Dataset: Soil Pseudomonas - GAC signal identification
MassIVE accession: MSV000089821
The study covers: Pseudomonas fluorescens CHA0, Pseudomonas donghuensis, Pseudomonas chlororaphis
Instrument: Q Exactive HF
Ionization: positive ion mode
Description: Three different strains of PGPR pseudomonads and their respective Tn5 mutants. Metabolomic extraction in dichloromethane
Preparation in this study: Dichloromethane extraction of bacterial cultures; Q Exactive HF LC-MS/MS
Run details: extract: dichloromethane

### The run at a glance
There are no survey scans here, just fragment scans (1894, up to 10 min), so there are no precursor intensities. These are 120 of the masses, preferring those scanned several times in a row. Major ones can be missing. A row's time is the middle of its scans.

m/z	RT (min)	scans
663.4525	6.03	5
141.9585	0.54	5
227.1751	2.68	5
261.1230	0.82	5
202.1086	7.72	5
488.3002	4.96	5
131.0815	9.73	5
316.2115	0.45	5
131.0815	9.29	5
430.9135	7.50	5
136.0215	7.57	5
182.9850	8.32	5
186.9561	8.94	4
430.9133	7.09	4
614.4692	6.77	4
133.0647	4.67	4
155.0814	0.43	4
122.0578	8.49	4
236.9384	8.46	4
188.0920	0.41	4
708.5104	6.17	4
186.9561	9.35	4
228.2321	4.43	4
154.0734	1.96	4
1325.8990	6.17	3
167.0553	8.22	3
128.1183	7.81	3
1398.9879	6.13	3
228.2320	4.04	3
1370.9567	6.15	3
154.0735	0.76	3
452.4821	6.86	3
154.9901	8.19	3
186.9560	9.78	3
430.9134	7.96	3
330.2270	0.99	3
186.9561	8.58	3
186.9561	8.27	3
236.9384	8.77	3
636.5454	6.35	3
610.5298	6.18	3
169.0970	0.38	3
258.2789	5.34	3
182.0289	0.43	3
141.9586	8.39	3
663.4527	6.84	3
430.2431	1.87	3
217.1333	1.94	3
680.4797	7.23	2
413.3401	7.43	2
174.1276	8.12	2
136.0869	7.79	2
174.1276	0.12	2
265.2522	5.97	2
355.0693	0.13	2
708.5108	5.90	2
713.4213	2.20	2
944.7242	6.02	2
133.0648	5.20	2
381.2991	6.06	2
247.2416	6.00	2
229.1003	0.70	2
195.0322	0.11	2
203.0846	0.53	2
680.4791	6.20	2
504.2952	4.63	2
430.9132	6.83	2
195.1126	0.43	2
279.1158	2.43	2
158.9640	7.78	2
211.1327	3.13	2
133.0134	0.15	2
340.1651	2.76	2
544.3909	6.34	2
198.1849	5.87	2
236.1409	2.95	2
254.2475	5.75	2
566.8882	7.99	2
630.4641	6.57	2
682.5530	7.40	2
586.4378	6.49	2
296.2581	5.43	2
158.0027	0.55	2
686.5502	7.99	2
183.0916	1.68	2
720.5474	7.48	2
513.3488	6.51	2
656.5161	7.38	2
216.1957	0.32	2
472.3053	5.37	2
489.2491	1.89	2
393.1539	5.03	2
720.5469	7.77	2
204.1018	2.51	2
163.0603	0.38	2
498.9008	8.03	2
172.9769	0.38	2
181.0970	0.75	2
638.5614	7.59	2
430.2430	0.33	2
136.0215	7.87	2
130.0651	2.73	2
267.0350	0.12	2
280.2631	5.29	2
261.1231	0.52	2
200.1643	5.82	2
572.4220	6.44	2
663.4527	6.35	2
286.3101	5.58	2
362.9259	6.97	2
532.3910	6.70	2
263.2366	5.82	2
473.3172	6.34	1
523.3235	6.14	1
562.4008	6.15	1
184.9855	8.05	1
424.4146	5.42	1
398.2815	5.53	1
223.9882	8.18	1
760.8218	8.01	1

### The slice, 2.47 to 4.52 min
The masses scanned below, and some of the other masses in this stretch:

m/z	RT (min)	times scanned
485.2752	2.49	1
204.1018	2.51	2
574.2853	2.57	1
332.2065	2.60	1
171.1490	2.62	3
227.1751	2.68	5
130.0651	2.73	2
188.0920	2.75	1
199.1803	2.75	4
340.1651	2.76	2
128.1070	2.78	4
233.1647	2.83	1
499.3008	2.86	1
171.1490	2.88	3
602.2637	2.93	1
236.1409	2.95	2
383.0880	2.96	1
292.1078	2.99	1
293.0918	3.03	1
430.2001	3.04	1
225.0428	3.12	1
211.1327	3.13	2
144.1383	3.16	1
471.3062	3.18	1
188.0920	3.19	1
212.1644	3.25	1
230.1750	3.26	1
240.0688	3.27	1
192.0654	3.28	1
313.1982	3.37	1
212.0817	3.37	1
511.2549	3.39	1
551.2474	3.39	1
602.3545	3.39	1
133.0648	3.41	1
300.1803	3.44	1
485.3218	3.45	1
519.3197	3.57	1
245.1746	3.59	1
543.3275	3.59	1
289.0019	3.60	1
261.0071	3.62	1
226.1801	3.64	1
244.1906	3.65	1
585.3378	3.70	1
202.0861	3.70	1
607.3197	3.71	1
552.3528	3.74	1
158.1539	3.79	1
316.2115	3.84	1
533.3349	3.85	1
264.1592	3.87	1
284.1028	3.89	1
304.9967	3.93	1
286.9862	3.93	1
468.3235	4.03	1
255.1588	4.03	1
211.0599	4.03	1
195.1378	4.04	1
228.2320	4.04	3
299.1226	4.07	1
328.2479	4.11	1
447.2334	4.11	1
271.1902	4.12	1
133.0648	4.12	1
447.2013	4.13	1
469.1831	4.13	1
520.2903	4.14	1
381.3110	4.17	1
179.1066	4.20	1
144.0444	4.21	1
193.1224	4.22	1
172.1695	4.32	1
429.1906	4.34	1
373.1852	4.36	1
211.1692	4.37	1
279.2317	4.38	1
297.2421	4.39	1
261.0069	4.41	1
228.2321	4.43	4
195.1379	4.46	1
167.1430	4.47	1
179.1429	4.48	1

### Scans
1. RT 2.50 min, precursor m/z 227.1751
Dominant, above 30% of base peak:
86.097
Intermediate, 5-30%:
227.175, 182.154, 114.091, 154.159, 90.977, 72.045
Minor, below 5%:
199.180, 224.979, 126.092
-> Ion formula C12H23N2O2+; adduct and structure open. Likely class: Carboxylic acids and derivatives.
Peaks:
72.045: C3H6NO+
86.097: C5H12N+
114.091: C6H12NO+
154.159: C10H20N+ (C2H3NO2 lost)
182.154: C11H20NO+ (CH3NO lost)
199.180: C11H23N2O+ (CO lost)
227.175: C12H23N2O2+ (precursor)

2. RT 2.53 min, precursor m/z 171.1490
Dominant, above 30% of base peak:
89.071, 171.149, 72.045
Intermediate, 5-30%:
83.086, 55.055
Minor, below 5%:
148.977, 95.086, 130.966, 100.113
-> C9H19N2O+; most likely C9H18N2O as [M+H]+. No structure assigned.
Peaks:
55.055: C4H7+
72.045: C3H6NO+ (C6H13N lost)
83.086: C6H11+ (C3H8N2O lost)
89.071: C3H9N2O+ (C6H10 lost)
171.149: C9H19N2O+ (precursor)
Ranked candidates for C9H18N2O [M+H]+:
3-Cyclohexyl-1,1-dimethylurea, CN(C)C(=O)NC1CCCCC1 0.28
other 0.72

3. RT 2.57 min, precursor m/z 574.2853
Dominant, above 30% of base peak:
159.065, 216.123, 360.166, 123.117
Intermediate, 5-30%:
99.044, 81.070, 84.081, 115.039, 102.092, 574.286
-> Tentative composition C27H44NO12+.
Peaks:
81.070: C6H9+
84.081: C5H10N+
99.044: C5H7O2+
102.092: C5H12NO+
115.039: C5H7O3+
123.117: C9H15+
159.065: C7H11O4+
216.123: C10H18NO4+
360.166: C16H26NO8+
574.286: C27H44NO12+ (precursor)

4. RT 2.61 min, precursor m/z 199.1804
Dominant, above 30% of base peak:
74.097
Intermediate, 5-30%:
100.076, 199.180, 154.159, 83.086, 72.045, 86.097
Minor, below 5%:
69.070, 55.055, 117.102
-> Ion formula C11H23N2O+; adduct and structure open. Likely class: Organic carbonic acids and derivatives. May be an in-source fragment.
Peaks:
72.045: C3H6NO+
74.097: C4H12N+
83.086: C6H11+
86.097: C5H12N+
100.076: C5H10NO+ (C6H13N lost)
154.159: C10H20N+ (CH3NO lost)
199.180: C11H23N2O+ (precursor)

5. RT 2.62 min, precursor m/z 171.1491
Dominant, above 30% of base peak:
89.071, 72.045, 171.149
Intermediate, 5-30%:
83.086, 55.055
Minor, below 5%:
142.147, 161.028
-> C9H19N2O+; most likely C9H18N2O as [M+H]+. No structure assigned.
Peaks:
55.055: C4H7+
72.045: C3H6NO+ (C6H13N lost)
83.086: C6H11+ (C3H8N2O lost)
89.071: C3H9N2O+ (C6H10 lost)
171.149: C9H19N2O+ (precursor)
Ranked candidates for C9H18N2O [M+H]+:
3-Cyclohexyl-1,1-dimethylurea, CN(C)C(=O)NC1CCCCC1 0.28
other 0.72

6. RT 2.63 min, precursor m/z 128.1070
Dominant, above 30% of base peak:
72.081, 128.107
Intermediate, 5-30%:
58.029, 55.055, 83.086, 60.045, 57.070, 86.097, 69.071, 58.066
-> Ion formula C7H14NO+; adduct and structure open.
Peaks:
55.055: C4H7+ (C3H7NO lost)
57.070: C4H9+ (C3H5NO lost)
58.029: C2H4NO+ (C5H10 lost)
58.066: C3H8N+ (C4H6O lost)
60.045: C2H6NO+ (C5H8 lost)
69.071: C5H9+ (C2H5NO lost)
72.081: C4H10N+ (C3H4O lost)
83.086: C6H11+ (CH3NO lost)
86.097: C5H12N+ (C2H2O lost)
128.107: C7H14NO+ (precursor)

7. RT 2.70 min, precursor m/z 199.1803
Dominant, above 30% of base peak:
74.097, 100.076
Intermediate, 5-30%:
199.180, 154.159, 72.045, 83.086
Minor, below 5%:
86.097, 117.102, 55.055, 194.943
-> Ion formula C11H23N2O+; adduct and structure open. May be an in-source fragment.
Peaks:
72.045: C3H6NO+
74.097: C4H12N+
83.086: C6H11+
100.076: C5H10NO+ (C6H13N lost)
154.159: C10H20N+ (CH3NO lost)
199.180: C11H23N2O+ (precursor)

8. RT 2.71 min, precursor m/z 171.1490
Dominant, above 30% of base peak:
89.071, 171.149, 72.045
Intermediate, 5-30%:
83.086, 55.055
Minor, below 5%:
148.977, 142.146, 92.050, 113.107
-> C9H19N2O+; most likely C9H18N2O as [M+H]+. No structure assigned.
Peaks:
55.055: C4H7+
72.045: C3H6NO+ (C6H13N lost)
83.086: C6H11+ (C3H8N2O lost)
89.071: C3H9N2O+ (C6H10 lost)
171.149: C9H19N2O+ (precursor)
Ranked candidates for C9H18N2O [M+H]+:
3-Cyclohexyl-1,1-dimethylurea, CN(C)C(=O)NC1CCCCC1 0.28
other 0.72

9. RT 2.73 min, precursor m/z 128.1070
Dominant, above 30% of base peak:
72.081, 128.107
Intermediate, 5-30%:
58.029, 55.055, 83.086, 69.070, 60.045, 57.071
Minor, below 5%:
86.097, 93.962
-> Ion formula C7H14NO+; adduct and structure open.
Peaks:
55.055: C4H7+ (C3H7NO lost)
57.071: C4H9+ (C3H5NO lost)
58.029: C2H4NO+ (C5H10 lost)
60.045: C2H6NO+ (C5H8 lost)
69.070: C5H9+ (C2H5NO lost)
72.081: C4H10N+ (C3H4O lost)
83.086: C6H11+ (CH3NO lost)
86.097: C5H12N+ (C2H2O lost)
128.107: C7H14NO+ (precursor)

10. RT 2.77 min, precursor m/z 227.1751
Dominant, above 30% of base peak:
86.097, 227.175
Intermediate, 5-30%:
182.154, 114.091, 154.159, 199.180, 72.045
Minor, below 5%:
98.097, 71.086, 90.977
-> Ion formula C12H23N2O2+; adduct and structure open. Likely class: Carboxylic acids and derivatives.
Peaks:
72.045: C3H6NO+
86.097: C5H12N+
114.091: C6H12NO+
154.159: C10H20N+ (C2H3NO2 lost)
182.154: C11H20NO+ (CH3NO lost)
199.180: C11H23N2O+ (CO lost)
227.175: C12H23N2O2+ (precursor)

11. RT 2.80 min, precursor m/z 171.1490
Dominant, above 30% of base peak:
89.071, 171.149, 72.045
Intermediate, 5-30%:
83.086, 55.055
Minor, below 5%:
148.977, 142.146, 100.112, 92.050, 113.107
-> C9H19N2O+; most likely C9H18N2O as [M+H]+. No structure assigned.
Peaks:
55.055: C4H7+
72.045: C3H6NO+ (C6H13N lost)
83.086: C6H11+ (C3H8N2O lost)
89.071: C3H9N2O+ (C6H10 lost)
171.149: C9H19N2O+ (precursor)
Ranked candidates for C9H18N2O [M+H]+:
3-Cyclohexyl-1,1-dimethylurea, CN(C)C(=O)NC1CCCCC1 0.28
other 0.72

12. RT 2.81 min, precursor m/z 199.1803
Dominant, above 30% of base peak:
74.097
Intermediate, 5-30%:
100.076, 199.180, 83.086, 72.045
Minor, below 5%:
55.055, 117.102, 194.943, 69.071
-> Ion formula C11H23N2O+; adduct and structure open. Likely class: Organic carbonic acids and derivatives. May be an in-source fragment.
Peaks:
72.045: C3H6NO+
74.097: C4H12N+
83.086: C6H11+
100.076: C5H10NO+ (C6H13N lost)
199.180: C11H23N2O+ (precursor)

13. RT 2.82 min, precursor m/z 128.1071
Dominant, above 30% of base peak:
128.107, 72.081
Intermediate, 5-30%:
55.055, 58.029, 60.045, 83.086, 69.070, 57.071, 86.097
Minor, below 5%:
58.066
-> Ion formula C7H14NO+; adduct and structure open.
Peaks:
55.055: C4H7+ (C3H7NO lost)
57.071: C4H9+ (C3H5NO lost)
58.029: C2H4NO+ (C5H10 lost)
58.066: C3H8N+ (C4H6O lost)
60.045: C2H6NO+ (C5H8 lost)
69.070: C5H9+ (C2H5NO lost)
72.081: C4H10N+ (C3H4O lost)
83.086: C6H11+ (CH3NO lost)
86.097: C5H12N+ (C2H2O lost)
128.107: C7H14NO+ (precursor)

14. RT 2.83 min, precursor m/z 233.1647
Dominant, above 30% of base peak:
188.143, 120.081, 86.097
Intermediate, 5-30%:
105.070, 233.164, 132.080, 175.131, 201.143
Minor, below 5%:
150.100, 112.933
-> Ion formula C14H21N2O+; adduct and structure open. Likely class: Carboxylic acids and derivatives.
Peaks:
86.097: C5H12N+
105.070: C8H9+
120.081: C8H10N+
132.080: C9H10N+
188.143: C13H18N+ (CH3NO lost)
233.164: C14H21N2O+ (precursor)

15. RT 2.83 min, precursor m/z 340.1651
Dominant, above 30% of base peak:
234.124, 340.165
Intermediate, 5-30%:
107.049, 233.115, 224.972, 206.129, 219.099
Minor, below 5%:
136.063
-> C19H22N3O3+; most likely C19H21N3O3 as [M+H]+. No structure assigned.
Peaks:
107.049: C7H7O+
206.129: C11H16N3O+
233.115: C12H15N3O2+•
234.124: C12H16N3O2+
340.165: C19H22N3O3+ (precursor)

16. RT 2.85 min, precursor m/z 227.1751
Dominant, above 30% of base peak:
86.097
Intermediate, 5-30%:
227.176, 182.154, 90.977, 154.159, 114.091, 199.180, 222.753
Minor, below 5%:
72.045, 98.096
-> Ion formula C12H23N2O2+; adduct and structure open. Likely class: Carboxylic acids and derivatives.
Peaks:
72.045: C3H6NO+
86.097: C5H12N+
114.091: C6H12NO+
154.159: C10H20N+ (C2H3NO2 lost)
182.154: C11H20NO+ (CH3NO lost)
199.180: C11H23N2O+ (CO lost)
227.176: C12H23N2O2+ (precursor)

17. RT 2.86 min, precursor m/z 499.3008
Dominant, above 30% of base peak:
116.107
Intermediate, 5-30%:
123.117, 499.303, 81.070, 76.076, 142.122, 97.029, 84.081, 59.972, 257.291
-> Fragments with one fitting formula: 123.117 C9H15+, 116.107 C6H14NO+, 97.029 C5H5O2+, 84.081 C5H10N+, 81.070 C6H9+, 76.076 C3H10NO+. No confident formula. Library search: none.

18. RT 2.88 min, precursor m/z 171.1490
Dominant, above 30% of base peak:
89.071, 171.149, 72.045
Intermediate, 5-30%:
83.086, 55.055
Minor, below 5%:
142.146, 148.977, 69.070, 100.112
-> C9H19N2O+; most likely C9H18N2O as [M+H]+. No structure assigned.
Peaks:
55.055: C4H7+
72.045: C3H6NO+ (C6H13N lost)
83.086: C6H11+ (C3H8N2O lost)
89.071: C3H9N2O+ (C6H10 lost)
171.149: C9H19N2O+ (precursor)
Ranked candidates for C9H18N2O [M+H]+:
3-Cyclohexyl-1,1-dimethylurea, CN(C)C(=O)NC1CCCCC1 0.28
other 0.72

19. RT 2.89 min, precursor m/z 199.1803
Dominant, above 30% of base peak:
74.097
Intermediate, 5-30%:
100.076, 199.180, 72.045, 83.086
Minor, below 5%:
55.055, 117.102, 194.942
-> Ion formula C11H23N2O+; adduct and structure open. Likely class: Organic carbonic acids and derivatives. May be an in-source fragment.
Peaks:
72.045: C3H6NO+
74.097: C4H12N+
83.086: C6H11+
100.076: C5H10NO+ (C6H13N lost)
199.180: C11H23N2O+ (precursor)

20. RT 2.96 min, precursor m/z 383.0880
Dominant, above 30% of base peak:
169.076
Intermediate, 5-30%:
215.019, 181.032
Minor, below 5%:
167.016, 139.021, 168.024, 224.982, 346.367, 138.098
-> Candidate ion formulas, none certain: C20H19N2O2S2+ 0.44. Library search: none.

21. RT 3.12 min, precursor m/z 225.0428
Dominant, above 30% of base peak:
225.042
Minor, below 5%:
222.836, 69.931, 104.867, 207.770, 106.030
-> Reads as inorganic or metal-containing ion.

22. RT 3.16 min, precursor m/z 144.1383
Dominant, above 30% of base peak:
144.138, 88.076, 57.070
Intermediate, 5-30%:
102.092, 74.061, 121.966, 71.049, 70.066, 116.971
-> C8H18NO+; most likely C8H17NO as [M+H]+. No structure assigned.
Peaks:
57.070: C4H9+ (C4H9NO lost)
70.066: C4H8N+ (C4H10O lost)
71.049: C4H7O+ (C4H11N lost)
74.061: C3H8NO+ (C5H10 lost)
88.076: C4H10NO+ (C4H8 lost)
102.092: C5H12NO+ (C3H6 lost)
144.138: C8H18NO+ (precursor)

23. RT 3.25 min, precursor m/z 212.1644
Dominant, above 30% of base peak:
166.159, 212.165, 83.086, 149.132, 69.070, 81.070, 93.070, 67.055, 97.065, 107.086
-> Ion formula C12H22NO2+; adduct and structure open.
Peaks:
67.055: C5H7+
69.070: C5H9+
81.070: C6H9+
83.086: C6H11+
93.070: C7H9+
97.065: C6H9O+
107.086: C8H11+
149.132: C11H17+ (CH5NO2 lost)
166.159: C11H20N+ (CH2O2 lost)
212.165: C12H22NO2+ (precursor)
Ranked candidates:
azacyclotridecane-2,13-dione, O=C1CCCCCCCCCCC(=O)N1 as [M+H]+ 0.16
12-amino-12-oxododecanoic acid, NC(=O)CCCCCCCCCCC(=O)O as [M+H-H2O]+ (in silico) 0.09
other 0.75

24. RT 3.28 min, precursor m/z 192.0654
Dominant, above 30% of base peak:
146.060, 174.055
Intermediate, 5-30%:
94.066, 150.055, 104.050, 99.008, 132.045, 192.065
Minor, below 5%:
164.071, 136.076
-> Ion formula C10H10NO3+; adduct and structure open.
Peaks:
94.066: C6H8N+ (C4H2O3 lost)
99.008: C4H3O3+ (C6H7N lost)
104.050: C7H6N+ (C3H4O3 lost)
132.045: C8H6NO+ (C2H4O2 lost)
146.060: C9H8NO+ (CH2O2 lost)
150.055: C8H8NO2+ (C2H2O lost)
174.055: C10H8NO2+ (H2O lost)
192.065: C10H10NO3+ (precursor)

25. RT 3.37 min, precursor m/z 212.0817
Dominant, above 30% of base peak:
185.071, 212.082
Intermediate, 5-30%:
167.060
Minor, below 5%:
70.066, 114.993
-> C12H10N3O+; most likely C12H9N3O as [M+H]+. No structure assigned.
Peaks:
167.060: C11H7N2+ (CH3NO lost)
185.071: C11H9N2O+ (HCN lost)
212.082: C12H10N3O+ (precursor)
Ranked candidates for C12H9N3O [M+H]+:
9H-Pyrido[3,4-b]indole-1-carboxamide, NC(=O)c1nccc2c1[nH]c1ccccc12 0.25
9H-pyrido[3,4-b]indole-3-carboxamide, NC(=O)c1cc2c(cn1)[nH]c1ccccc12 0.12
other 0.63

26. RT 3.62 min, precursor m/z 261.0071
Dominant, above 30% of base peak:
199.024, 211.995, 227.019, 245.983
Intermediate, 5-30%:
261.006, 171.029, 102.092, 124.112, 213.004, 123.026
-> Ion formula C10H13O2S3+; adduct and structure open. Likely class: Organooxygen compounds.
Peaks:
123.026: C7H7S+
171.029: C8H11S2+ (C2H2O2S lost)
199.024: C9H11OS2+ (CH2OS lost)
211.995: C9H8O2S2+•
213.004: C9H9O2S2+ (CH4S lost)
227.019: C10H11O2S2+ (H2S lost)
245.983: C9H10O2S3+•
261.006: C10H13O2S3+ (precursor)

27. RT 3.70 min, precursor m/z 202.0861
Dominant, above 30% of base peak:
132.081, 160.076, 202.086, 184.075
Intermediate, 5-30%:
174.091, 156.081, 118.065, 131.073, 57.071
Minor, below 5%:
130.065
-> The ion is best explained as C12H12NO2+.
Peaks:
118.065: C8H8N+ (C4H4O2 lost)
130.065: C9H8N+ (C3H4O2 lost)
132.081: C9H10N+ (C3H2O2 lost)
156.081: C11H10N+ (CH2O2 lost)
160.076: C10H10NO+ (C2H2O lost)
174.091: C11H12NO+ (CO lost)
184.075: C12H10NO+ (H2O lost)
202.086: C12H12NO2+ (precursor)

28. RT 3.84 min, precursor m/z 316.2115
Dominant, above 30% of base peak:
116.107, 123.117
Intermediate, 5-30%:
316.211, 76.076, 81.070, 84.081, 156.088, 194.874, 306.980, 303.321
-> C16H30NO5+; most likely C16H29NO5 as [M+H]+. No structure assigned.
Peaks:
76.076: C3H10NO+
81.070: C6H9+
84.081: C5H10N+
116.107: C6H14NO+
123.117: C9H15+
316.211: C16H30NO5+ (precursor)
Ranked candidates for C16H29NO5 [M+H]+:
CCCON1C(C)(C)CC(OC(=O)CCC(=O)O)CC1(C)C 0.07
COCCN1C(C)(C)CC(OC(=O)CCC(=O)O)CC1(C)C (in silico) 0.06
other 0.87

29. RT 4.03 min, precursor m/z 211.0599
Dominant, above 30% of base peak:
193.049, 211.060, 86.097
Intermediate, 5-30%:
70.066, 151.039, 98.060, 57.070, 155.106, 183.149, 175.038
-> Mass differences fit H2O to 193.049. No confident formula. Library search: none.

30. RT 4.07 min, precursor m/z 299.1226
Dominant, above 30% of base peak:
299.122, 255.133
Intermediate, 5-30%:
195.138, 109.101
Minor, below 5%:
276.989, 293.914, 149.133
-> Mass differences fit CO2 to 255.133. Fragments with one fitting formula: 109.101 C8H13+. No confident formula. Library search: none.

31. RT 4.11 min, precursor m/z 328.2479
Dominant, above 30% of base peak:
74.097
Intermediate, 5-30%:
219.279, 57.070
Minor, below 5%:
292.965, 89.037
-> Ion formula C18H34NO4+; adduct and structure open.
Peaks:
57.070: C4H9+
74.097: C4H12N+

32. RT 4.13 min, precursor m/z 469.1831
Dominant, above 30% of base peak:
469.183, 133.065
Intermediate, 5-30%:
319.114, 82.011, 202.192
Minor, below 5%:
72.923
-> Ion formula C24H30NaO8+; adduct and structure open.
Peaks:
133.065: C9H9O+
469.183: C24H30NaO8+ (precursor)

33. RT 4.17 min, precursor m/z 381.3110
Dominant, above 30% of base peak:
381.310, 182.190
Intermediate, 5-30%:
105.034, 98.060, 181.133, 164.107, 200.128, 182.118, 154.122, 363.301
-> C22H41N2O3+; most likely C22H40N2O3 as [M+H]+. No structure assigned.
Peaks:
98.060: C5H8NO+
105.034: C7H5O+
154.122: C9H16NO+
164.107: C10H14NO+
181.133: C10H17N2O+
182.118: C10H16NO2+
182.190: C12H24N+
200.128: C10H18NO3+
363.301: C22H39N2O2+ (H2O lost)
381.310: C22H41N2O3+ (precursor)
Ranked candidates for C22H40N2O3 [M+H]+:
CC1(C)CC2(CC(C)(C)N1O)OC1(CCCCCCCCCCC1)NC2=O 0.29
CC1(C)CC2(CC(C)(CO)N1)OC1(CCCCCCCCCCC1)NC2=O (in silico) 0.04
other 0.67

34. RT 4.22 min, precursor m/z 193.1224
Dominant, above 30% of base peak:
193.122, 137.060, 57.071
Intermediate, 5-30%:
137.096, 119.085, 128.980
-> C12H17O2+; most likely C12H16O2 as [M+H]+. No structure assigned.
Peaks:
57.071: C4H9+
119.085: C9H11+ (C3H6O2 lost)
137.060: C8H9O2+ (C4H8 lost)
137.096: C9H13O+ (C3H4O lost)
193.122: C12H17O2+ (precursor)

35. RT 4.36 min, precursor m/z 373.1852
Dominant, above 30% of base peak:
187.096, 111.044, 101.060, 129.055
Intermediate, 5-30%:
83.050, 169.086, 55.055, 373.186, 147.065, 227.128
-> Ion formula C18H29O8+; adduct and structure open.
Peaks:
55.055: C4H7+
83.050: C5H7O+
101.060: C5H9O2+
111.044: C6H7O2+
129.055: C6H9O3+
147.065: C6H11O4+
169.086: C9H13O3+
187.096: C9H15O4+
227.128: C12H19O4+
373.186: C18H29O8+ (precursor)

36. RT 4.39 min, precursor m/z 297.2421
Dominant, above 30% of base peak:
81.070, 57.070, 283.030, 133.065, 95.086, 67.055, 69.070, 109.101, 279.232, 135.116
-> Ion formula C18H33O3+; adduct and structure open.
Peaks:
57.070: C4H9+
67.055: C5H7+
69.070: C5H9+
81.070: C6H9+
95.086: C7H11+
109.101: C8H13+
133.065: C9H9O+
135.116: C10H15+
279.232: C18H31O2+ (H2O lost)

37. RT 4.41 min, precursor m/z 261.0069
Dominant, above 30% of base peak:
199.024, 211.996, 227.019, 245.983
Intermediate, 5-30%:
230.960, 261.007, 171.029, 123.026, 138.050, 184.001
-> C10H13O2S3+; most likely C10H12O2S3 as [M+H]+. No structure assigned. Likely class: Organooxygen compounds.
Peaks:
123.026: C7H7S+
138.050: C8H10S+•
171.029: C8H11S2+ (C2H2O2S lost)
184.001: C8H8OS2+•
199.024: C9H11OS2+ (CH2OS lost)
211.996: C9H8O2S2+•
227.019: C10H11O2S2+ (H2S lost)
230.960: C8H7O2S3+ (C2H6 lost)
245.983: C9H10O2S3+•
261.007: C10H13O2S3+ (precursor)

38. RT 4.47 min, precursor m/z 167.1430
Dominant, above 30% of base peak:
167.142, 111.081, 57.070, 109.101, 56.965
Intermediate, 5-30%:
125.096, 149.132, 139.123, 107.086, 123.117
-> Mass differences fit H2O to 149.132, C3H6 to 125.096, C4H8 to 111.081. Fragments with one fitting formula: 149.132 C11H17+, 139.123 C8H15N2+, 125.096 C8H13O+, 123.117 C9H15+, 111.081 C7H11O+, 109.101 C8H13+, 107.086 C8H11+. No confident formula. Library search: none.

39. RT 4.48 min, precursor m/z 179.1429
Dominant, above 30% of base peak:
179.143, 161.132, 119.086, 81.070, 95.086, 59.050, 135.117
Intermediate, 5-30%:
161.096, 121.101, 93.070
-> Ion formula C12H19O+; adduct and structure open.
Peaks:
59.050: C3H7O+
81.070: C6H9+ (C6H10O lost)
93.070: C7H9+ (C5H10O lost)
95.086: C7H11+ (C5H8O lost)
119.086: C9H11+ (C3H8O lost)
121.101: C9H13+ (C3H6O lost)
135.117: C10H15+ (C2H4O lost)
161.132: C12H17+ (H2O lost)
179.143: C12H19O+ (precursor)

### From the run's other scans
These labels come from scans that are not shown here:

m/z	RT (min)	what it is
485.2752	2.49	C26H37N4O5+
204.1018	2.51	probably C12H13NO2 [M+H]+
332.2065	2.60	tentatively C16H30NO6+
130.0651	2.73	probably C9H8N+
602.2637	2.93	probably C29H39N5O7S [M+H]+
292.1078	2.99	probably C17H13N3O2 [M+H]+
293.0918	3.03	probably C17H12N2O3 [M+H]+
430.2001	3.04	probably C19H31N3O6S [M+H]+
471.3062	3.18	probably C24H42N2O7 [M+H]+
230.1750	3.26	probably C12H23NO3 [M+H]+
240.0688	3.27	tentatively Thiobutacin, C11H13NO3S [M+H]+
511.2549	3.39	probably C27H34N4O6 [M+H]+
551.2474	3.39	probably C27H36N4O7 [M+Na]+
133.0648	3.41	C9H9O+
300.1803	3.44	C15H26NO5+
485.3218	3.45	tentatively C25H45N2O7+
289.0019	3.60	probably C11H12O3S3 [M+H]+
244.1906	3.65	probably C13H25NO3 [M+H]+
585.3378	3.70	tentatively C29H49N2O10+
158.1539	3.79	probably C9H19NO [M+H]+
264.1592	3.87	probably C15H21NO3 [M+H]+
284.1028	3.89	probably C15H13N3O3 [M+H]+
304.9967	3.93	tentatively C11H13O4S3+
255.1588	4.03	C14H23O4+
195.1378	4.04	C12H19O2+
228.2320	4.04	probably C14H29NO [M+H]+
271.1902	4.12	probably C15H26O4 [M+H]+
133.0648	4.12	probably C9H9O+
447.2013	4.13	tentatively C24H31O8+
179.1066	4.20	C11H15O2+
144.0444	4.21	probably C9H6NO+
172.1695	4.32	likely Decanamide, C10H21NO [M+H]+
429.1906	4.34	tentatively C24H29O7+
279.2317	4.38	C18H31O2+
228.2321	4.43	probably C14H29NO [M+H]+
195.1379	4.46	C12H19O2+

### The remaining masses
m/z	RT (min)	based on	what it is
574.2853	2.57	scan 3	tentatively C27H44NO12+
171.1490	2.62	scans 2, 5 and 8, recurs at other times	probably C9H18N2O [M+H]+ (perhaps background, or a peak's tail)
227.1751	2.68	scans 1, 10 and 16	C12H23N2O2+
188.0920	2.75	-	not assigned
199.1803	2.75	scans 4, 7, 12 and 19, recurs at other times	C11H23N2O+ (perhaps background, or a peak's tail)
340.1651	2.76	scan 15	probably C19H21N3O3 [M+H]+
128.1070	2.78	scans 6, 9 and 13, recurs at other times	C7H14NO+ (perhaps background, or a peak's tail)
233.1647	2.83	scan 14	C14H21N2O+
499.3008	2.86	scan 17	not assigned
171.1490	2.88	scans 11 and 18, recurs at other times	probably C9H18N2O [M+H]+ (perhaps background, or a peak's tail)
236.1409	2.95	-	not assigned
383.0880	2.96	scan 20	not assigned
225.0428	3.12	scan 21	probably an inorganic or metal-containing ion
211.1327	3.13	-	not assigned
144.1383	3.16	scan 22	probably C8H17NO [M+H]+
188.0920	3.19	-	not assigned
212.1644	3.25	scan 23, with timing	probably [M+H-H2O]+ of the molecule that gives 230.1750 (C12H23NO3)
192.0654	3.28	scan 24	C10H10NO3+
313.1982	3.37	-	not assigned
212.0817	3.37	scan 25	probably C12H9N3O [M+H]+
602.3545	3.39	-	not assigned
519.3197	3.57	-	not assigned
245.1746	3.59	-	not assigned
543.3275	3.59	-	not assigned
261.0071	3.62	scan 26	C10H13O2S3+
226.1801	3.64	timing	probably [M+H-H2O]+ of the molecule that gives 244.1906 (C13H25NO3)
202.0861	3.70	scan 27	C12H12NO2+
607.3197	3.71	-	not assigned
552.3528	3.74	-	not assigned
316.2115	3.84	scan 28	probably C16H29NO5 [M+H]+
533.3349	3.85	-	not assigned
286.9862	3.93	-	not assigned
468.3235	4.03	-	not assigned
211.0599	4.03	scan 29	not assigned
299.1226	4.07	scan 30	not assigned
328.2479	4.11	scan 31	C18H34NO4+
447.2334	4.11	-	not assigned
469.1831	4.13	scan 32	C24H30NaO8+
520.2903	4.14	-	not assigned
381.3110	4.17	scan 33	probably C22H40N2O3 [M+H]+
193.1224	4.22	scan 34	probably C12H16O2 [M+H]+
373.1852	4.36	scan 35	C18H29O8+
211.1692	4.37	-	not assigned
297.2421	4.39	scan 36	C18H33O3+
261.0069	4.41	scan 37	probably C10H12O2S3 [M+H]+
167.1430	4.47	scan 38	not assigned
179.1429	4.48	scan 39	C12H19O+

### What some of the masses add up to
- At 3.26 min, 2 masses probably come from one molecule, C12H23NO3: 230.1750 [M+H]+ and 212.1644 [M+H-H2O]+.
- At 3.65 min, 2 masses probably come from one molecule, C13H25NO3: 244.1906 [M+H]+ and 226.1801 [M+H-H2O]+.